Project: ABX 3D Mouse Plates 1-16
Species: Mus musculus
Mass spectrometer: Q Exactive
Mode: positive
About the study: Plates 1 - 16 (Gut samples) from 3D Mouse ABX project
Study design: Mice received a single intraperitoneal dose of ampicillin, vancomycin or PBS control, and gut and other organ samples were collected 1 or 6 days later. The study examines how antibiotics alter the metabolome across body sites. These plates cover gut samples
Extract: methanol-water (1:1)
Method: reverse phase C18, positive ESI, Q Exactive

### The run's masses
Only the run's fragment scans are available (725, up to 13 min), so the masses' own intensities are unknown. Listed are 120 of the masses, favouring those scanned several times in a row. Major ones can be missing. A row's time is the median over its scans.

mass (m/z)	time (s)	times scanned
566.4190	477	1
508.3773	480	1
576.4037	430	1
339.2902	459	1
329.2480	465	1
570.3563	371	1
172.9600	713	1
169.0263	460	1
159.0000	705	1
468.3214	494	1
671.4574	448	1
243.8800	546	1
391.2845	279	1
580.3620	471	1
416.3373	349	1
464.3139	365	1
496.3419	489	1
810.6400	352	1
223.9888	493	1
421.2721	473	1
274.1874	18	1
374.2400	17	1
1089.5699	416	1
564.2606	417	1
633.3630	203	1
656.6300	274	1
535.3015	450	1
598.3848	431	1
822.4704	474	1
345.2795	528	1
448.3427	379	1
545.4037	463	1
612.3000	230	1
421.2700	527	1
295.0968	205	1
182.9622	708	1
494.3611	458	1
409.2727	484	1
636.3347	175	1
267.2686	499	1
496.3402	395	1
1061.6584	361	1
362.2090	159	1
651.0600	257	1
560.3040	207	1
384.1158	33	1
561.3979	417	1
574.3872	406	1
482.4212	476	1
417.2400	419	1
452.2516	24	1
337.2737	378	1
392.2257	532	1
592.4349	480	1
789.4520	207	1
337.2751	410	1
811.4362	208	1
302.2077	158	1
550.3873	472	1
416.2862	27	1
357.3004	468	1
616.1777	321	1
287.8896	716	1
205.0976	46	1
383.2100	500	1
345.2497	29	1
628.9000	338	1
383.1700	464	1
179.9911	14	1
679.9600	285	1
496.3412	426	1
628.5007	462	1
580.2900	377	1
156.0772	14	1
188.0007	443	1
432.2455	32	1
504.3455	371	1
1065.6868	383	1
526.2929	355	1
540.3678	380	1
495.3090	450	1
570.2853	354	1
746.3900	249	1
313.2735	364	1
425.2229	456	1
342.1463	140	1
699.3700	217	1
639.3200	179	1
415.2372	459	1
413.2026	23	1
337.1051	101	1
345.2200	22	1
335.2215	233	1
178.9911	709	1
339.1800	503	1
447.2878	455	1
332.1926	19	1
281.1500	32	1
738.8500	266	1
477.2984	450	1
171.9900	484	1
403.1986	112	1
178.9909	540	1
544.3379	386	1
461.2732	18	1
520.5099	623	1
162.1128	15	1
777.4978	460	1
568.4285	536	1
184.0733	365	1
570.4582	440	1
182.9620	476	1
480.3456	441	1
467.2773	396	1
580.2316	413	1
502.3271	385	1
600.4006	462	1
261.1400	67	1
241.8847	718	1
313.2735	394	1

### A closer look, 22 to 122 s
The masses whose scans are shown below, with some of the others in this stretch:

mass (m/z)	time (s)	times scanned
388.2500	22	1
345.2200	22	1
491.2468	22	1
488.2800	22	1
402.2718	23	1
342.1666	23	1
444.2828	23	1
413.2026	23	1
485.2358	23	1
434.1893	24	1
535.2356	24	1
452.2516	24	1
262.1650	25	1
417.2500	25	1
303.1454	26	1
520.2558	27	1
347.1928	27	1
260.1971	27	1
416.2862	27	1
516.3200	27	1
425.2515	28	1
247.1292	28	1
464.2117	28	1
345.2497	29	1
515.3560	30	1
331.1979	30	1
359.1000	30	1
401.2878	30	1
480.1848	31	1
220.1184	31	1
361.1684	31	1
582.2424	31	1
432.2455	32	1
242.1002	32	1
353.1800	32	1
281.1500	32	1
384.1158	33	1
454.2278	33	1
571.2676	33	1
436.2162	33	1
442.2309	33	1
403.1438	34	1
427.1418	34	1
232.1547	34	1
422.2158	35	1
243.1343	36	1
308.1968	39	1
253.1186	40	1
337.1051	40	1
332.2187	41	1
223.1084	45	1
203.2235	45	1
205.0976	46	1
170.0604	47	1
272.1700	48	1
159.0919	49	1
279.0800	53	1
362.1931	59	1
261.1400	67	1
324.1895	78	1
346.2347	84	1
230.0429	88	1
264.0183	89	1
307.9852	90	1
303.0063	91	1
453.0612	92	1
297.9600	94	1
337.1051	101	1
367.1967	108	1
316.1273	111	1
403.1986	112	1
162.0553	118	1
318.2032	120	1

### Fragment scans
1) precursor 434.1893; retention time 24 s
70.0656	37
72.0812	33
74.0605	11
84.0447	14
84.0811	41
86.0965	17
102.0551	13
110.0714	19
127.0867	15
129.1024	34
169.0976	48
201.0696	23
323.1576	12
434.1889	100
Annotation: Ion formula probably C16H28N5O9+. This ion alone may not settle the call.
Peak assignments: m/z 434.1889 precursor; m/z 323.1576 C11H23N4O7+; m/z 169.0976 C8H13N2O2+; m/z 129.1024 C6H13N2O+; m/z 127.0867 C6H11N2O+; m/z 110.0714 C5H8N3+; m/z 102.0551 C4H8NO2+; m/z 86.0965 C5H12N+; m/z 84.0811 C5H10N+; m/z 84.0447 C4H6NO+; m/z 74.0605 C3H8NO+; m/z 72.0812 C4H10N+; m/z 70.0656 C4H8N+

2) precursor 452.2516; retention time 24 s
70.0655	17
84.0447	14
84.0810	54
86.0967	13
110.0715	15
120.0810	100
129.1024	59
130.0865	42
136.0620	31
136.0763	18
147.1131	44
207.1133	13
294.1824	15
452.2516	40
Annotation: Ion C21H34N5O6+, likely [M+H]+ of C21H33N5O6; structure open. Class: Polypeptides.
Possible structures for C21H33N5O6 [M+H]+ (probability): CC(N)C(=O)NC(CO)C(=O)NC(Cc1ccccc1)C(=O)NC(CCCCN)C(=O)O (in silico) (0.15); CC(NC(=O)C(N)CO)C(=O)NC(Cc1ccccc1)C(=O)NC(CCCCN)C(=O)O (in silico) (0.03); other (0.82)
Peak assignments: m/z 452.2516 precursor; m/z 294.1824 C15H24N3O3+; m/z 207.1133 C11H15N2O2+; m/z 147.1131 C6H15N2O2+; m/z 136.0763 C8H10NO+; m/z 136.0620 C5H6N5+; m/z 130.0865 C6H12NO2+; m/z 129.1024 C6H13N2O+; m/z 120.0810 C8H10N+; m/z 110.0715 C5H8N3+; m/z 86.0967 C5H12N+; m/z 84.0810 C5H10N+; m/z 84.0447 C4H6NO+; m/z 70.0655 C4H8N+

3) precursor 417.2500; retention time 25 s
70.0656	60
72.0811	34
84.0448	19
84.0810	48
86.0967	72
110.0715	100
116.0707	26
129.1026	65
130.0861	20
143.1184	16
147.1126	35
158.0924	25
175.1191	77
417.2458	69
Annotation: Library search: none. Formula candidates: C22H33N4O4+ 0.41. Low-mass fragments fit 158.0924 C6H12N3O2+, 147.1126 C6H15N2O2+, 143.1184 C7H15N2O+, 129.1026 C6H13N2O+, 116.0707 C5H10NO2+, 110.0715 C5H8N3+, 86.0967 C5H12N+, 84.0810 C5H10N+, 84.0448 C4H6NO+, 72.0811 C4H10N+, 70.0656 C4H8N+. Possible markers: 110.0715 (histidine immonium), 86.0967 (leucine or isoleucine immonium), 84.0810 (lysine or pipecolate immonium).

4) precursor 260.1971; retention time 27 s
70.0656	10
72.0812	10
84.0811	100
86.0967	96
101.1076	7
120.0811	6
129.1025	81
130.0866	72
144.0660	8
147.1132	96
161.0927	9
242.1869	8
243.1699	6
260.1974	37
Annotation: Ion C12H26N3O3+, likely [M+H]+ of C12H25N3O3; structure open. Class: Carboxylic acids and derivatives.
Possible structures for C12H25N3O3 [M+H]+ (probability): isoleucyl-lysine, CCC(C)C(N)C(=O)NC(CCCCN)C(=O)O (0.20); leucyllysine, CC(C)CC(N)C(=O)NC(CCCCN)C(=O)O (0.12); other (0.68)
Peak assignments: m/z 260.1974 precursor; m/z 243.1699 C12H23N2O3+ (NH3 lost); m/z 242.1869 C12H24N3O2+ (H2O lost); m/z 161.0927 C6H13N2O3+ (C6H13N lost); m/z 147.1132 C6H15N2O2+; m/z 144.0660 C6H10NO3+; m/z 130.0866 C6H12NO2+; m/z 129.1025 C6H13N2O+; m/z 120.0811 C8H10N+; m/z 101.1076 C5H13N2+; m/z 86.0967 C5H12N+; m/z 84.0811 C5H10N+; m/z 72.0812 C4H10N+; m/z 70.0656 C4H8N+

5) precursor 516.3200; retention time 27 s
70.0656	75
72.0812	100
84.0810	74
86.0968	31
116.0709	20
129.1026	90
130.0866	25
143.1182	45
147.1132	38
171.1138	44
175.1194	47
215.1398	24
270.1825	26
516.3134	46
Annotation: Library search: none. Formula: undetermined. Low-mass fragments fit 147.1132 C6H15N2O2+, 143.1182 C7H15N2O+, 130.0866 C6H12NO2+, 129.1026 C6H13N2O+, 116.0709 C5H10NO2+, 86.0968 C5H12N+, 84.0810 C5H10N+, 72.0812 C4H10N+, 70.0656 C4H8N+. Possible markers: 86.0968 (leucine or isoleucine immonium), 84.0810 (lysine or pipecolate immonium), 70.0656 (proline immonium).

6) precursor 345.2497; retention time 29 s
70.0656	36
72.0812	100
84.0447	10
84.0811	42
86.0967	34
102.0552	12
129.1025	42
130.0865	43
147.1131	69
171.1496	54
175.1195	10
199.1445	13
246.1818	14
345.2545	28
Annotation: [M+H]+ of C16H32N4O4; a weak lead is valylvalyllysine, CC(C)C(N)C(=O)NC(C(=O)NC(CCCCN)C(=O)O)C(C)C or something close to it. Class: Polypeptides.
Peak assignments: m/z 345.2545 precursor; m/z 246.1818 C11H24N3O3+ (C5H9NO lost); m/z 199.1445 C10H19N2O2+; m/z 175.1195 C6H15N4O2+; m/z 171.1496 C9H19N2O+; m/z 147.1131 C6H15N2O2+; m/z 130.0865 C6H12NO2+; m/z 129.1025 C6H13N2O+; m/z 102.0552 C4H8NO2+; m/z 86.0967 C5H12N+; m/z 84.0811 C5H10N+; m/z 84.0447 C4H6NO+; m/z 72.0812 C4H10N+; m/z 70.0656 C4H8N+

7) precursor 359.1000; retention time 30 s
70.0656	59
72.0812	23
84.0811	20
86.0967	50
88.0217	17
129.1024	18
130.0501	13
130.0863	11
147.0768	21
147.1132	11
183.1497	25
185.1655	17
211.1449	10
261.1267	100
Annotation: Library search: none. Formula: undetermined. Low-mass fragments fit 147.1132 C6H15N2O2+, 147.0768 C5H11N2O3+, 130.0863 C6H12NO2+, 130.0501 C5H8NO3+, 129.1024 C6H13N2O+, 86.0967 C5H12N+, 84.0811 C5H10N+, 72.0812 C4H10N+, 70.0656 C4H8N+. Possible markers: 86.0967 (leucine or isoleucine immonium), 84.0811 (lysine or pipecolate immonium), 70.0656 (proline immonium).

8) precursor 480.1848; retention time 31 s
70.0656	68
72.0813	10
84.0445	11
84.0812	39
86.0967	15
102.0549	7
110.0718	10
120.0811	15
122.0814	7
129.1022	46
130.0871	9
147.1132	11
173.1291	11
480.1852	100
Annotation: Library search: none. Formula candidates: C18H30N3O12+ 0.08. Low-mass fragments fit 173.1291 C8H17N2O2+, 147.1132 C6H15N2O2+, 130.0871 C6H12NO2+, 129.1022 C6H13N2O+, 122.0814 C4H12NO3+, 120.0811 C8H10N+, 110.0718 C5H8N3+, 102.0549 C4H8NO2+, 86.0967 C5H12N+, 84.0812 C5H10N+, 84.0445 C4H6NO+, 72.0813 C4H10N+, 70.0656 C4H8N+. Possible markers: 120.0811 (phenylalanine immonium), 86.0967 (leucine or isoleucine immonium), 84.0812 (lysine or pipecolate immonium).

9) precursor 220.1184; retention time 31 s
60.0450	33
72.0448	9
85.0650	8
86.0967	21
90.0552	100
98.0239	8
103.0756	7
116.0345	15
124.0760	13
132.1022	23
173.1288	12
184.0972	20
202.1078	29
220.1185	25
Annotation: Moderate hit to pantothenic acid, CC(C)(CO)C(O)C(=O)NCCC(=O)O; C9H17NO5 as [M+H]+. The formula is firmer than the structure. (Organic oxygen compounds / Organooxygen compounds).
Peak assignments: m/z 220.1185 precursor; m/z 202.1078 C9H16NO4+ (H2O lost); m/z 184.0972 C9H14NO3+ (2 H2O lost); m/z 124.0760 C7H10NO+; m/z 116.0345 C4H6NO3+; m/z 103.0756 C5H11O2+; m/z 98.0239 C4H4NO2+; m/z 90.0552 C3H8NO2+; m/z 86.0967 C5H12N+; m/z 85.0650 C5H9O+; m/z 72.0448 C3H6NO+

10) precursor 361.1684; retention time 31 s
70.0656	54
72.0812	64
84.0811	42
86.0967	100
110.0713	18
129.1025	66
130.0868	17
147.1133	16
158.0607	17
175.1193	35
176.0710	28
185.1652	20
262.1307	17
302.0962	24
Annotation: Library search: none. Formula: undetermined. Losses from the precursor: C3H9N to 302.0962. Low-mass fragments fit 147.1133 C6H15N2O2+, 130.0868 C6H12NO2+, 129.1025 C6H13N2O+, 110.0713 C5H8N3+, 86.0967 C5H12N+, 84.0811 C5H10N+, 72.0812 C4H10N+, 70.0656 C4H8N+. Possible markers: 110.0713 (histidine immonium), 86.0967 (leucine or isoleucine immonium), 84.0811 (lysine or pipecolate immonium).

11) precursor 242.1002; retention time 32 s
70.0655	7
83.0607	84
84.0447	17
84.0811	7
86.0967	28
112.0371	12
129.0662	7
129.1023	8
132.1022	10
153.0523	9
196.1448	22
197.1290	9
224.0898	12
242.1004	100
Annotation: Comes out with scan 9, and the two masses fit one molecule, C9H17NO5, as [M+H]+ there and [M+Na]+ here. So this ion is probably C9H17NNaO5+.

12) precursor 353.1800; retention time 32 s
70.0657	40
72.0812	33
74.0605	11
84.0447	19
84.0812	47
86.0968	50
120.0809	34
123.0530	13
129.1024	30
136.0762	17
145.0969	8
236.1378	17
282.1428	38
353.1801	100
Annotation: Ion C14H26N4NaO5+, likely [M+Na]+ of C14H26N4O5; structure open. This ion alone may not settle the call.
Peak assignments: m/z 353.1801 precursor; m/z 282.1428 C11H21N3NaO4+ (C3H5NO lost); m/z 236.1378 C10H19N3NaO2+; m/z 145.0969 C6H13N2O2+; m/z 136.0762 C8H10NO+; m/z 129.1024 C6H13N2O+; m/z 123.0530 C4H8N2NaO+; m/z 120.0809 C8H10N+; m/z 86.0968 C5H12N+; m/z 84.0812 C5H10N+; m/z 84.0447 C4H6NO+; m/z 74.0605 C3H8NO+; m/z 72.0812 C4H10N+; m/z 70.0657 C4H8N+

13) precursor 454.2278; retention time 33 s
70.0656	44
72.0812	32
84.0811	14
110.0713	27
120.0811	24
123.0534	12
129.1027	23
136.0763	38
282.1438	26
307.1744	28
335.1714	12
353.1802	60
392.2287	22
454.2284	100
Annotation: Ion formula probably C18H33N5NaO7+. This ion alone may not settle the call.
Peak assignments: m/z 454.2284 precursor; m/z 392.2287 C17H31N5NaO4+ (CH2O3 lost); m/z 353.1802 C14H26N4NaO5+; m/z 335.1714 C16H23N4O4+; m/z 307.1744 C13H24N4NaO3+; m/z 282.1438 C11H21N3NaO4+; m/z 136.0763 C8H10NO+; m/z 129.1027 C6H13N2O+; m/z 123.0534 C4H8N2NaO+; m/z 120.0811 C8H10N+; m/z 110.0713 C5H8N3+; m/z 84.0811 C5H10N+; m/z 72.0812 C4H10N+; m/z 70.0656 C4H8N+

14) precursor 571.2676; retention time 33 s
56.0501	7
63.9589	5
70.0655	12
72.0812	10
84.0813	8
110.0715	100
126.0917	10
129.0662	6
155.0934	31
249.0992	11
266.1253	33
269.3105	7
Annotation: [M+H]+ of C23H38N8O7S; a weak lead is CSCCC(NC(=O)C(NC(=O)CNC(=O)C(CCC(N)=O)NC(=O)C(N)Cc1cnc[nH]1)C(C)C)C(=O)O or something close to it. This scan alone may not settle the call.
Peak assignments: m/z 266.1253 C11H16N5O3+; m/z 249.0992 C11H13N4O3+; m/z 155.0934 C6H11N4O+; m/z 129.0662 C5H9N2O2+; m/z 126.0917 C7H12NO+; m/z 110.0715 C5H8N3+; m/z 84.0813 C5H10N+; m/z 72.0812 C4H10N+; m/z 70.0655 C4H8N+; m/z 56.0501 C3H6N+

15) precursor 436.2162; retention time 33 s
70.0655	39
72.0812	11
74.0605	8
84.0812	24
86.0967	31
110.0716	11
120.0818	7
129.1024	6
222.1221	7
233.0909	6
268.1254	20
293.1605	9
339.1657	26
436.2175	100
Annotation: Ion C18H31N5NaO6+, likely [M+Na]+ of C18H31N5O6; structure open. This scan alone may not settle the call.
Possible structures for C18H31N5O6 [M+Na]+ (probability): CC(C)CC(N)C(=O)NC(CC(N)=O)C(=O)N1CCCC1C(=O)NC(C)C(=O)O (in silico) (0.12); CCC(C)C(N)C(=O)NC(CC(N)=O)C(=O)N1CCCC1C(=O)NC(C)C(=O)O (in silico) (0.05); other (0.83)
Peak assignments: m/z 436.2175 precursor; m/z 268.1254 C7H18N5O6+; m/z 233.0909 C10H14N2NaO3+; m/z 222.1221 C9H17N3NaO2+; m/z 129.1024 C6H13N2O+; m/z 120.0818 C8H10N+; m/z 110.0716 C5H8N3+; m/z 86.0967 C5H12N+; m/z 84.0812 C5H10N+; m/z 74.0605 C3H8NO+; m/z 72.0812 C4H10N+; m/z 70.0655 C4H8N+

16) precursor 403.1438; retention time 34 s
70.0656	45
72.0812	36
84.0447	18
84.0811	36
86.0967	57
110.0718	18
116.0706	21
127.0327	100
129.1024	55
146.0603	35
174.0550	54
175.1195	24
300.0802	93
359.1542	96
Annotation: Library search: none. Formula candidates: C19H23N4O4S+ 0.70. Top candidate: [M+H]+ of C19H22N4O4S. Assuming C19H23N4O4S+: assigned ions: 359.1542 C18H23N4O2S+, 300.0802 C15H14N3O2S+, 175.1195 C6H15N4O2+, 174.0550 C10H8NO2+, 146.0603 C9H8NO+, 129.1024 C6H13N2O+, 127.0327 C5H7N2S+, 116.0706 C5H10NO2+, 110.0718 C5H8N3+, 86.0967 C5H12N+, 84.0811 C5H10N+, 84.0447 C4H6NO+, 72.0812 C4H10N+, 70.0656 C4H8N+. Losses from the precursor: CO2 to 359.1542.

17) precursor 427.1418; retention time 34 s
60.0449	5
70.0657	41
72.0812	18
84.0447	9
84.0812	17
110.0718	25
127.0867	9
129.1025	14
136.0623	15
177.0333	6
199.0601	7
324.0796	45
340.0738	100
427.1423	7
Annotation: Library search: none. Formula: undetermined. Low-mass fragments fit 136.0623 C5H6N5+, 129.1025 C6H13N2O+, 127.0867 C6H11N2O+, 110.0718 C5H8N3+, 84.0812 C5H10N+, 84.0447 C4H6NO+, 72.0812 C4H10N+, 70.0657 C4H8N+, 60.0449 C2H6NO+. Possible markers: 136.0623 (protonated adenine), 110.0718 (histidine immonium), 84.0812 (lysine or pipecolate immonium).

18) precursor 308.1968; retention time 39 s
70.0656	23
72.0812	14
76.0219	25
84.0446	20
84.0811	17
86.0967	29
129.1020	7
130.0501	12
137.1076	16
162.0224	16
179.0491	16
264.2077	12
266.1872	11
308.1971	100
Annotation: Ion C16H26N3O3+, likely [M+H]+ of C16H25N3O3; structure open. This scan alone may not settle the call.
Peak assignments: m/z 308.1971 precursor; m/z 266.1872 C14H24N3O2+ (C2H2O lost); m/z 264.2077 C15H26N3O+ (CO2 lost); m/z 137.1076 C8H13N2+; m/z 130.0501 C5H8NO3+; m/z 129.1020 C6H13N2O+; m/z 86.0967 C5H12N+; m/z 84.0811 C5H10N+; m/z 84.0446 C4H6NO+; m/z 72.0812 C4H10N+; m/z 70.0656 C4H8N+

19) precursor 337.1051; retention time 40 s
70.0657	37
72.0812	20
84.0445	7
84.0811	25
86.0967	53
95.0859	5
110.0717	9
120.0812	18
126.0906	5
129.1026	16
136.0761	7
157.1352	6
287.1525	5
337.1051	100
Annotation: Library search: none. Formula candidates: C16H13N6O3+ 0.43. Low-mass fragments fit 136.0761 C8H10NO+, 129.1026 C6H13N2O+, 120.0812 C8H10N+, 110.0717 C5H8N3+, 95.0859 C7H11+, 86.0967 C5H12N+, 84.0811 C5H10N+, 84.0445 C4H6NO+, 72.0812 C4H10N+, 70.0657 C4H8N+. Possible markers: 120.0812 (phenylalanine immonium), 110.0717 (histidine immonium), 86.0967 (leucine or isoleucine immonium).

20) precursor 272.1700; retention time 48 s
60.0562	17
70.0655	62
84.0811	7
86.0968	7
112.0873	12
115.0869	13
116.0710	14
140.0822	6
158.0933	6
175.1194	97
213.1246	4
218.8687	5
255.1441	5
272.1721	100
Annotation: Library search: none. Formula: undetermined. Low-mass fragments fit 116.0710 C5H10NO2+, 115.0869 C5H11N2O+, 86.0968 C5H12N+, 84.0811 C5H10N+, 70.0655 C4H8N+. Possible markers: 70.0655 (proline immonium).

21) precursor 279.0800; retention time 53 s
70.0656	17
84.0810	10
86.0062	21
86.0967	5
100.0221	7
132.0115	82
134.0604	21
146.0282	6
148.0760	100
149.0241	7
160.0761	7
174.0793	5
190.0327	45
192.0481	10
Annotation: [M+H]+ of C13H14N2O3S; best candidate, uncertain: O=C(O)C1CSC(Cc2c[nH]c3ccc(O)cc23)N1.
Possible structures for C13H14N2O3S [M+H]+ (probability): O=C(O)C1CSC(Cc2c[nH]c3ccc(O)cc23)N1 (0.70); other (0.30)
Peak assignments: m/z 192.0481 C10H10NOS+ (C3H5NO2 lost); m/z 190.0327 C10H8NOS+ (C3H7NO2 lost); m/z 160.0761 C10H10NO+; m/z 149.0241 C8H5O3+; m/z 148.0760 C9H10NO+; m/z 146.0282 C5H8NO2S+; m/z 134.0604 C8H8NO+; m/z 132.0115 C4H6NO2S+; m/z 100.0221 C4H6NS+; m/z 86.0062 C3H4NS+; m/z 84.0810 C5H10N+; m/z 70.0656 C4H8N+

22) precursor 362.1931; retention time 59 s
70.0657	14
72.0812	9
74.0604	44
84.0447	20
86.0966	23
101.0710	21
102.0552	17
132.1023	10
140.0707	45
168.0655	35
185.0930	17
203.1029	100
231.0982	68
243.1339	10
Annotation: Ion C15H28N3O7+, likely [M+H]+ of C15H27N3O7; structure open. Class: Polypeptides.
Possible structures for C15H27N3O7 [M+H]+ (probability): Thr-Glu-Leu, CC(C)CC(NC(=O)C(CCC(=O)O)NC(=O)C(N)C(C)O)C(=O)O (0.25); Thr-Glu-Ile, CCC(C)C(NC(=O)C(CCC(=O)O)NC(=O)C(N)C(C)O)C(=O)O (0.09); other (0.66)
Peak assignments: m/z 243.1339 C11H19N2O4+; m/z 231.0982 C9H15N2O5+; m/z 203.1029 C8H15N2O4+; m/z 185.0930 C8H13N2O3+; m/z 168.0655 C8H10NO3+; m/z 140.0707 C7H10NO2+; m/z 132.1023 C6H14NO2+; m/z 102.0552 C4H8NO2+; m/z 101.0710 C4H9N2O+; m/z 86.0966 C5H12N+; m/z 84.0447 C4H6NO+; m/z 74.0604 C3H8NO+; m/z 72.0812 C4H10N+; m/z 70.0657 C4H8N+

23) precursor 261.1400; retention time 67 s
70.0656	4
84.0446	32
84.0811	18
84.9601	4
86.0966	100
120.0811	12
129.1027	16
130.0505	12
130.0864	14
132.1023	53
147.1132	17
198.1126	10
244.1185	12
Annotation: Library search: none. Formula: undetermined. Low-mass fragments fit 147.1132 C6H15N2O2+, 132.1023 C6H14NO2+, 130.0864 C6H12NO2+, 129.1027 C6H13N2O+, 86.0966 C5H12N+, 84.0811 C5H10N+, 84.0446 C4H6NO+. Possible markers: 86.0966 (leucine or isoleucine immonium), 84.0811 (lysine or pipecolate immonium), 84.0446 (glutamate or glutamine fragment).

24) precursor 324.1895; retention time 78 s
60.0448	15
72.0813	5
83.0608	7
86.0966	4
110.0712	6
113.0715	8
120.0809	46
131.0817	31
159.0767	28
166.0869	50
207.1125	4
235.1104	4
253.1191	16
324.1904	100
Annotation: Ion C14H27N3NaO4+, likely [M+Na]+ of C14H27N3O4; structure open. This scan alone may not settle the call.
Peak assignments: m/z 324.1904 precursor; m/z 207.1125 C11H15N2O2+; m/z 166.0869 C9H12NO2+; m/z 159.0767 C6H11N2O3+; m/z 131.0817 C5H11N2O2+; m/z 120.0809 C8H10N+; m/z 113.0715 C5H9N2O+; m/z 110.0712 C5H8N3+; m/z 86.0966 C5H12N+; m/z 83.0608 C4H7N2+; m/z 72.0813 C4H10N+; m/z 60.0448 C2H6NO+

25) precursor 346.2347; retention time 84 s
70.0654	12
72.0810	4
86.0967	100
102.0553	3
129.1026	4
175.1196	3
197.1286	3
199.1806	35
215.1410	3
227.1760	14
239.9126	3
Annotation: [M+H]+ of C16H31N3O5; a weak lead is Leu-Leu-Thr, CC(C)CC(N)C(=O)NC(CC(C)C)C(=O)NC(C(=O)O)C(C)O or something close to it. Class: Polypeptides.
Peak assignments: m/z 227.1760 C12H23N2O2+; m/z 199.1806 C11H23N2O+; m/z 129.1026 C6H13N2O+; m/z 86.0967 C5H12N+; m/z 72.0810 C4H10N+; m/z 70.0654 C4H8N+

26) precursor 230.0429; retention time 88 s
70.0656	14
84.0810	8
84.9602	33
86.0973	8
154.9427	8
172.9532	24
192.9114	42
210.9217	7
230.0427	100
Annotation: Likely inorganic or metal-containing ion. This scan alone may not settle the call.

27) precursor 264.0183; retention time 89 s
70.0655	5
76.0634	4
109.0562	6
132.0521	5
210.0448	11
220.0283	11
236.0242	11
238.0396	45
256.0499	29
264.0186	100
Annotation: Likely metal adduct ion.

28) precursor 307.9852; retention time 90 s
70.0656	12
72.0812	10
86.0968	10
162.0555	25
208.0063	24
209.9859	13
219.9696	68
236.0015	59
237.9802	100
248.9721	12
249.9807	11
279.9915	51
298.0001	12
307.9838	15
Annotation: Probably not a sample metabolite as such: iron adduct ion, FeC11H10NO6+.

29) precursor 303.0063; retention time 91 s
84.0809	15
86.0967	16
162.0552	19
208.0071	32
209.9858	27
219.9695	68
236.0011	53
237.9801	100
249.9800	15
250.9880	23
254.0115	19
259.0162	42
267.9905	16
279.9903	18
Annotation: Probably not a sample metabolite as such: iron adduct ion, FeC12H11N2O4+.

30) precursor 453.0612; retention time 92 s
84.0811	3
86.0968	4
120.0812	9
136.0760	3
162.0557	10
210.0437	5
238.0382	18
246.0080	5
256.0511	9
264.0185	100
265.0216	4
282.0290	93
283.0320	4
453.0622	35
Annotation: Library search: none. Formula candidates: C18H17N2O10S+ 0.32. Low-mass fragments fit 120.0812 C8H10N+.

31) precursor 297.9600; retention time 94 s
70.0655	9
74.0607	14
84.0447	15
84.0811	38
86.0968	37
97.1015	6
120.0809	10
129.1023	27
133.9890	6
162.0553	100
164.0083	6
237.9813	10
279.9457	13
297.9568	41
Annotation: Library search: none. Formula: undetermined. Low-mass fragments fit 97.1015 C7H13+, 86.0968 C5H12N+, 84.0811 C5H10N+, 84.0447 C4H6NO+, 74.0607 C3H8NO+, 70.0655 C4H8N+. Possible markers: 86.0968 (leucine or isoleucine immonium), 84.0811 (lysine or pipecolate immonium).

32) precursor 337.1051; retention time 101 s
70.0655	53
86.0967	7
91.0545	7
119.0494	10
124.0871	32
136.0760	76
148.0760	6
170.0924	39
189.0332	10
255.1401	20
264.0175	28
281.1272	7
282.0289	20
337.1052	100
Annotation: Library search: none. Formula: undetermined. Low-mass fragments fit 170.0924 C7H12N3O2+, 136.0760 C8H10NO+, 124.0871 C6H10N3+, 91.0545 C7H7+, 86.0967 C5H12N+, 70.0655 C4H8N+. Possible markers: 136.0760 (tyrosine immonium), 70.0655 (proline immonium).

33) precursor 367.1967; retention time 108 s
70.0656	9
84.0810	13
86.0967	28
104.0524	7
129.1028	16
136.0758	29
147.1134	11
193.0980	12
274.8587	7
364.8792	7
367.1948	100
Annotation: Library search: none. Formula: undetermined. Low-mass fragments fit 147.1134 C6H15N2O2+, 136.0758 C8H10NO+, 129.1028 C6H13N2O+, 86.0967 C5H12N+, 84.0810 C5H10N+, 70.0656 C4H8N+. Possible markers: 136.0758 (tyrosine immonium), 86.0967 (leucine or isoleucine immonium), 84.0810 (lysine or pipecolate immonium).

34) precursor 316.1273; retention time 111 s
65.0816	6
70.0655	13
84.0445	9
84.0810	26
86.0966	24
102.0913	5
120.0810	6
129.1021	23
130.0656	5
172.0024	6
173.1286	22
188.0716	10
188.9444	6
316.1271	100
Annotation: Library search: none. Formula: undetermined. Low-mass fragments fit 130.0656 C9H8N+, 120.0810 C8H10N+, 102.0913 C5H12NO+, 86.0966 C5H12N+, 84.0810 C5H10N+, 84.0445 C4H6NO+, 70.0655 C4H8N+. Possible markers: 130.0656 (indole methylene), 120.0810 (phenylalanine immonium), 86.0966 (leucine or isoleucine immonium).

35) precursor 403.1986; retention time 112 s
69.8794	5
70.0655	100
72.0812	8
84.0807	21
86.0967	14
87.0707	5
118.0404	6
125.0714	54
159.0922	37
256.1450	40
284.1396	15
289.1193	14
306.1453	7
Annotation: [M+H]+ of C20H26N4O5; a weak lead is CC(O)C(NC(=O)C(Cc1c[nH]c2ccccc12)NC(=O)C1CCCN1)C(=O)O or something close to it. Class: Carboxylic acids and derivatives.
Peak assignments: m/z 306.1453 C15H20N3O4+ (C5H7NO lost); m/z 289.1193 C15H17N2O4+; m/z 284.1396 C16H18N3O2+; m/z 256.1450 C15H18N3O+; m/z 159.0922 C10H11N2+; m/z 125.0714 C6H9N2O+; m/z 118.0404 C6H4N3+; m/z 86.0967 C5H12N+; m/z 84.0807 C5H10N+; m/z 72.0812 C4H10N+; m/z 70.0655 C4H8N+

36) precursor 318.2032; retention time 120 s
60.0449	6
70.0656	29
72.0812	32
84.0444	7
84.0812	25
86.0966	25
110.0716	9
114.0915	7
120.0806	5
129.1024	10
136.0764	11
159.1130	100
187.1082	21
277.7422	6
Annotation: Ion C14H28N3O5+, likely [M+H]+ of C14H27N3O5; structure open. Class: Carboxylic acids and derivatives.
Possible structures for C14H27N3O5 [M+H]+ (probability): Ser-Val-Ile, CCC(C)C(NC(=O)C(NC(=O)C(N)CO)C(C)C)C(=O)O (0.20); Ser-Val-Leu, CC(C)CC(NC(=O)C(NC(=O)C(N)CO)C(C)C)C(=O)O (0.15); Ser-Leu-Val, CC(C)CC(NC(=O)C(N)CO)C(=O)NC(C(=O)O)C(C)C (0.07); other (0.58)
Peak assignments: m/z 187.1082 C8H15N2O3+; m/z 159.1130 C7H15N2O2+; m/z 136.0764 C8H10NO+; m/z 129.1024 C6H13N2O+; m/z 120.0806 C8H10N+; m/z 114.0915 C6H12NO+; m/z 110.0716 C5H8N3+; m/z 86.0966 C5H12N+; m/z 84.0812 C5H10N+; m/z 84.0444 C4H6NO+; m/z 72.0812 C4H10N+; m/z 70.0656 C4H8N+; m/z 60.0449 C2H6NO+

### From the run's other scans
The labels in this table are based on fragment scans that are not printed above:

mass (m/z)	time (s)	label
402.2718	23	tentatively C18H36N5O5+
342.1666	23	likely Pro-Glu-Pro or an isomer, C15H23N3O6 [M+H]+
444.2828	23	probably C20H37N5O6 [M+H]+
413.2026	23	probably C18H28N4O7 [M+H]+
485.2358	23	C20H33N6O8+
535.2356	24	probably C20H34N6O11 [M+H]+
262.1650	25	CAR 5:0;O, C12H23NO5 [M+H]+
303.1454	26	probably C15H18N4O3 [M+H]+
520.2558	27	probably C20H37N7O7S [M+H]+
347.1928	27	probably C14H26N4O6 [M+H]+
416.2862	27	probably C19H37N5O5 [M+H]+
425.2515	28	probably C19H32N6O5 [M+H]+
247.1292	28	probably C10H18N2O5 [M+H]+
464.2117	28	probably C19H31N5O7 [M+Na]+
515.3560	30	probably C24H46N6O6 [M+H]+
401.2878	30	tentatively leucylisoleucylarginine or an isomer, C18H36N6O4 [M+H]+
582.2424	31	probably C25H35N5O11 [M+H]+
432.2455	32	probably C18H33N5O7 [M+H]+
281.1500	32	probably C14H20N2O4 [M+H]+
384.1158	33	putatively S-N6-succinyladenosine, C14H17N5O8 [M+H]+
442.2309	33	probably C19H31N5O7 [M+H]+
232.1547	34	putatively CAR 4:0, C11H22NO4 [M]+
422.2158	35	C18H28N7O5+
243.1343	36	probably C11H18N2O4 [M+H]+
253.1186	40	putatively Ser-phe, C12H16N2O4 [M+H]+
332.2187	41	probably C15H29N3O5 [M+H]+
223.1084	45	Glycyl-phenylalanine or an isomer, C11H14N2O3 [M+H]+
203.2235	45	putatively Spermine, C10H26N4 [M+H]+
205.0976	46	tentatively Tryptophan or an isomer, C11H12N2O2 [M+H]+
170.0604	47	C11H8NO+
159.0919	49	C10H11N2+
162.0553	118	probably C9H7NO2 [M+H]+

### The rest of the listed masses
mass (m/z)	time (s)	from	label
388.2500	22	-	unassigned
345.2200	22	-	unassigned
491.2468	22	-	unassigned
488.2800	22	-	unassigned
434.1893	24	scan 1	tentatively C16H28N5O9+
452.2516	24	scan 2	probably C21H33N5O6 [M+H]+
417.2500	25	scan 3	unassigned
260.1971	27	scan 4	probably C12H25N3O3 [M+H]+
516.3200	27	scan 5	unassigned
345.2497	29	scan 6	tentatively valylvalyllysine or an isomer, C16H32N4O4 [M+H]+
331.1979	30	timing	probably [M+H]+ of the molecule that gives 353.1800 (C14H26N4O5)
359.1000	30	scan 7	unassigned
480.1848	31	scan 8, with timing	probably [M+K]+ of the molecule that gives 464.2117 (C19H31N5O7)
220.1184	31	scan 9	tentatively pantothenic acid or an isomer, C9H17NO5 [M+H]+
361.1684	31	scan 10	unassigned
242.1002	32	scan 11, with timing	probably [M+Na]+ of the molecule that gives 220.1184 (tentatively pantothenic acid or an isomer)
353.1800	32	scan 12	probably C14H26N4O5 [M+Na]+
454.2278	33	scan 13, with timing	probably [M+Na]+ of the molecule that gives 432.2455 (C18H33N5O7)
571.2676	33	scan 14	tentatively CSCCC(NC(=O)C(NC(=O)CNC(=O)C(CCC(N)=O)NC(=O)C(N)Cc1cnc[nH]1)C(C)C)C(=O)O or an isomer, C23H38N8O7S [M+H]+
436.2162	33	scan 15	probably C18H31N5O6 [M+Na]+
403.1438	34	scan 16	unassigned
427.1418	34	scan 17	unassigned
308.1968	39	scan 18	probably C16H25N3O3 [M+H]+
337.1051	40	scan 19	unassigned
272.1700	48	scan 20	unassigned
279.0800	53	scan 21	tentatively O=C(O)C1CSC(Cc2c[nH]c3ccc(O)cc23)N1, C13H14N2O3S [M+H]+
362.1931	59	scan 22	probably C15H27N3O7 [M+H]+
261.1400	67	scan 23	unassigned
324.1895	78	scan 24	probably C14H27N3O4 [M+Na]+
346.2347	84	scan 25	tentatively Leu-Leu-Thr or an isomer, C16H31N3O5 [M+H]+
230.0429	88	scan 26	probably an inorganic or metal-containing ion
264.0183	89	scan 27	probably a metal adduct ion
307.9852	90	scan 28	probably an iron adduct ion
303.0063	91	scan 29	probably an iron adduct ion
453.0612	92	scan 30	unassigned
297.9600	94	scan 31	unassigned
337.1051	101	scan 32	unassigned
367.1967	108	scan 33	unassigned
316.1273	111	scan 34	unassigned
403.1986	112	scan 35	tentatively CC(O)C(NC(=O)C(Cc1c[nH]c2ccccc12)NC(=O)C1CCCN1)C(=O)O or an isomer, C20H26N4O5 [M+H]+
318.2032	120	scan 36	probably C14H27N3O5 [M+H]+

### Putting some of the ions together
- At 28 s, 2 masses probably come from one molecule, C19H31N5O7: 464.2117 [M+Na]+ and 480.1848 [M+K]+.
- At 31 s, 2 masses probably come from one molecule, tentatively pantothenic acid or an isomer (C9H17NO5): 220.1184 [M+H]+ and 242.1002 [M+Na]+.
- At 32 s, 2 masses probably come from one molecule, C18H33N5O7: 432.2455 [M+H]+ and 454.2278 [M+Na]+.
- At 32 s, 2 masses probably come from one molecule, C14H26N4O5: 353.1800 [M+Na]+ and 331.1979 [M+H]+.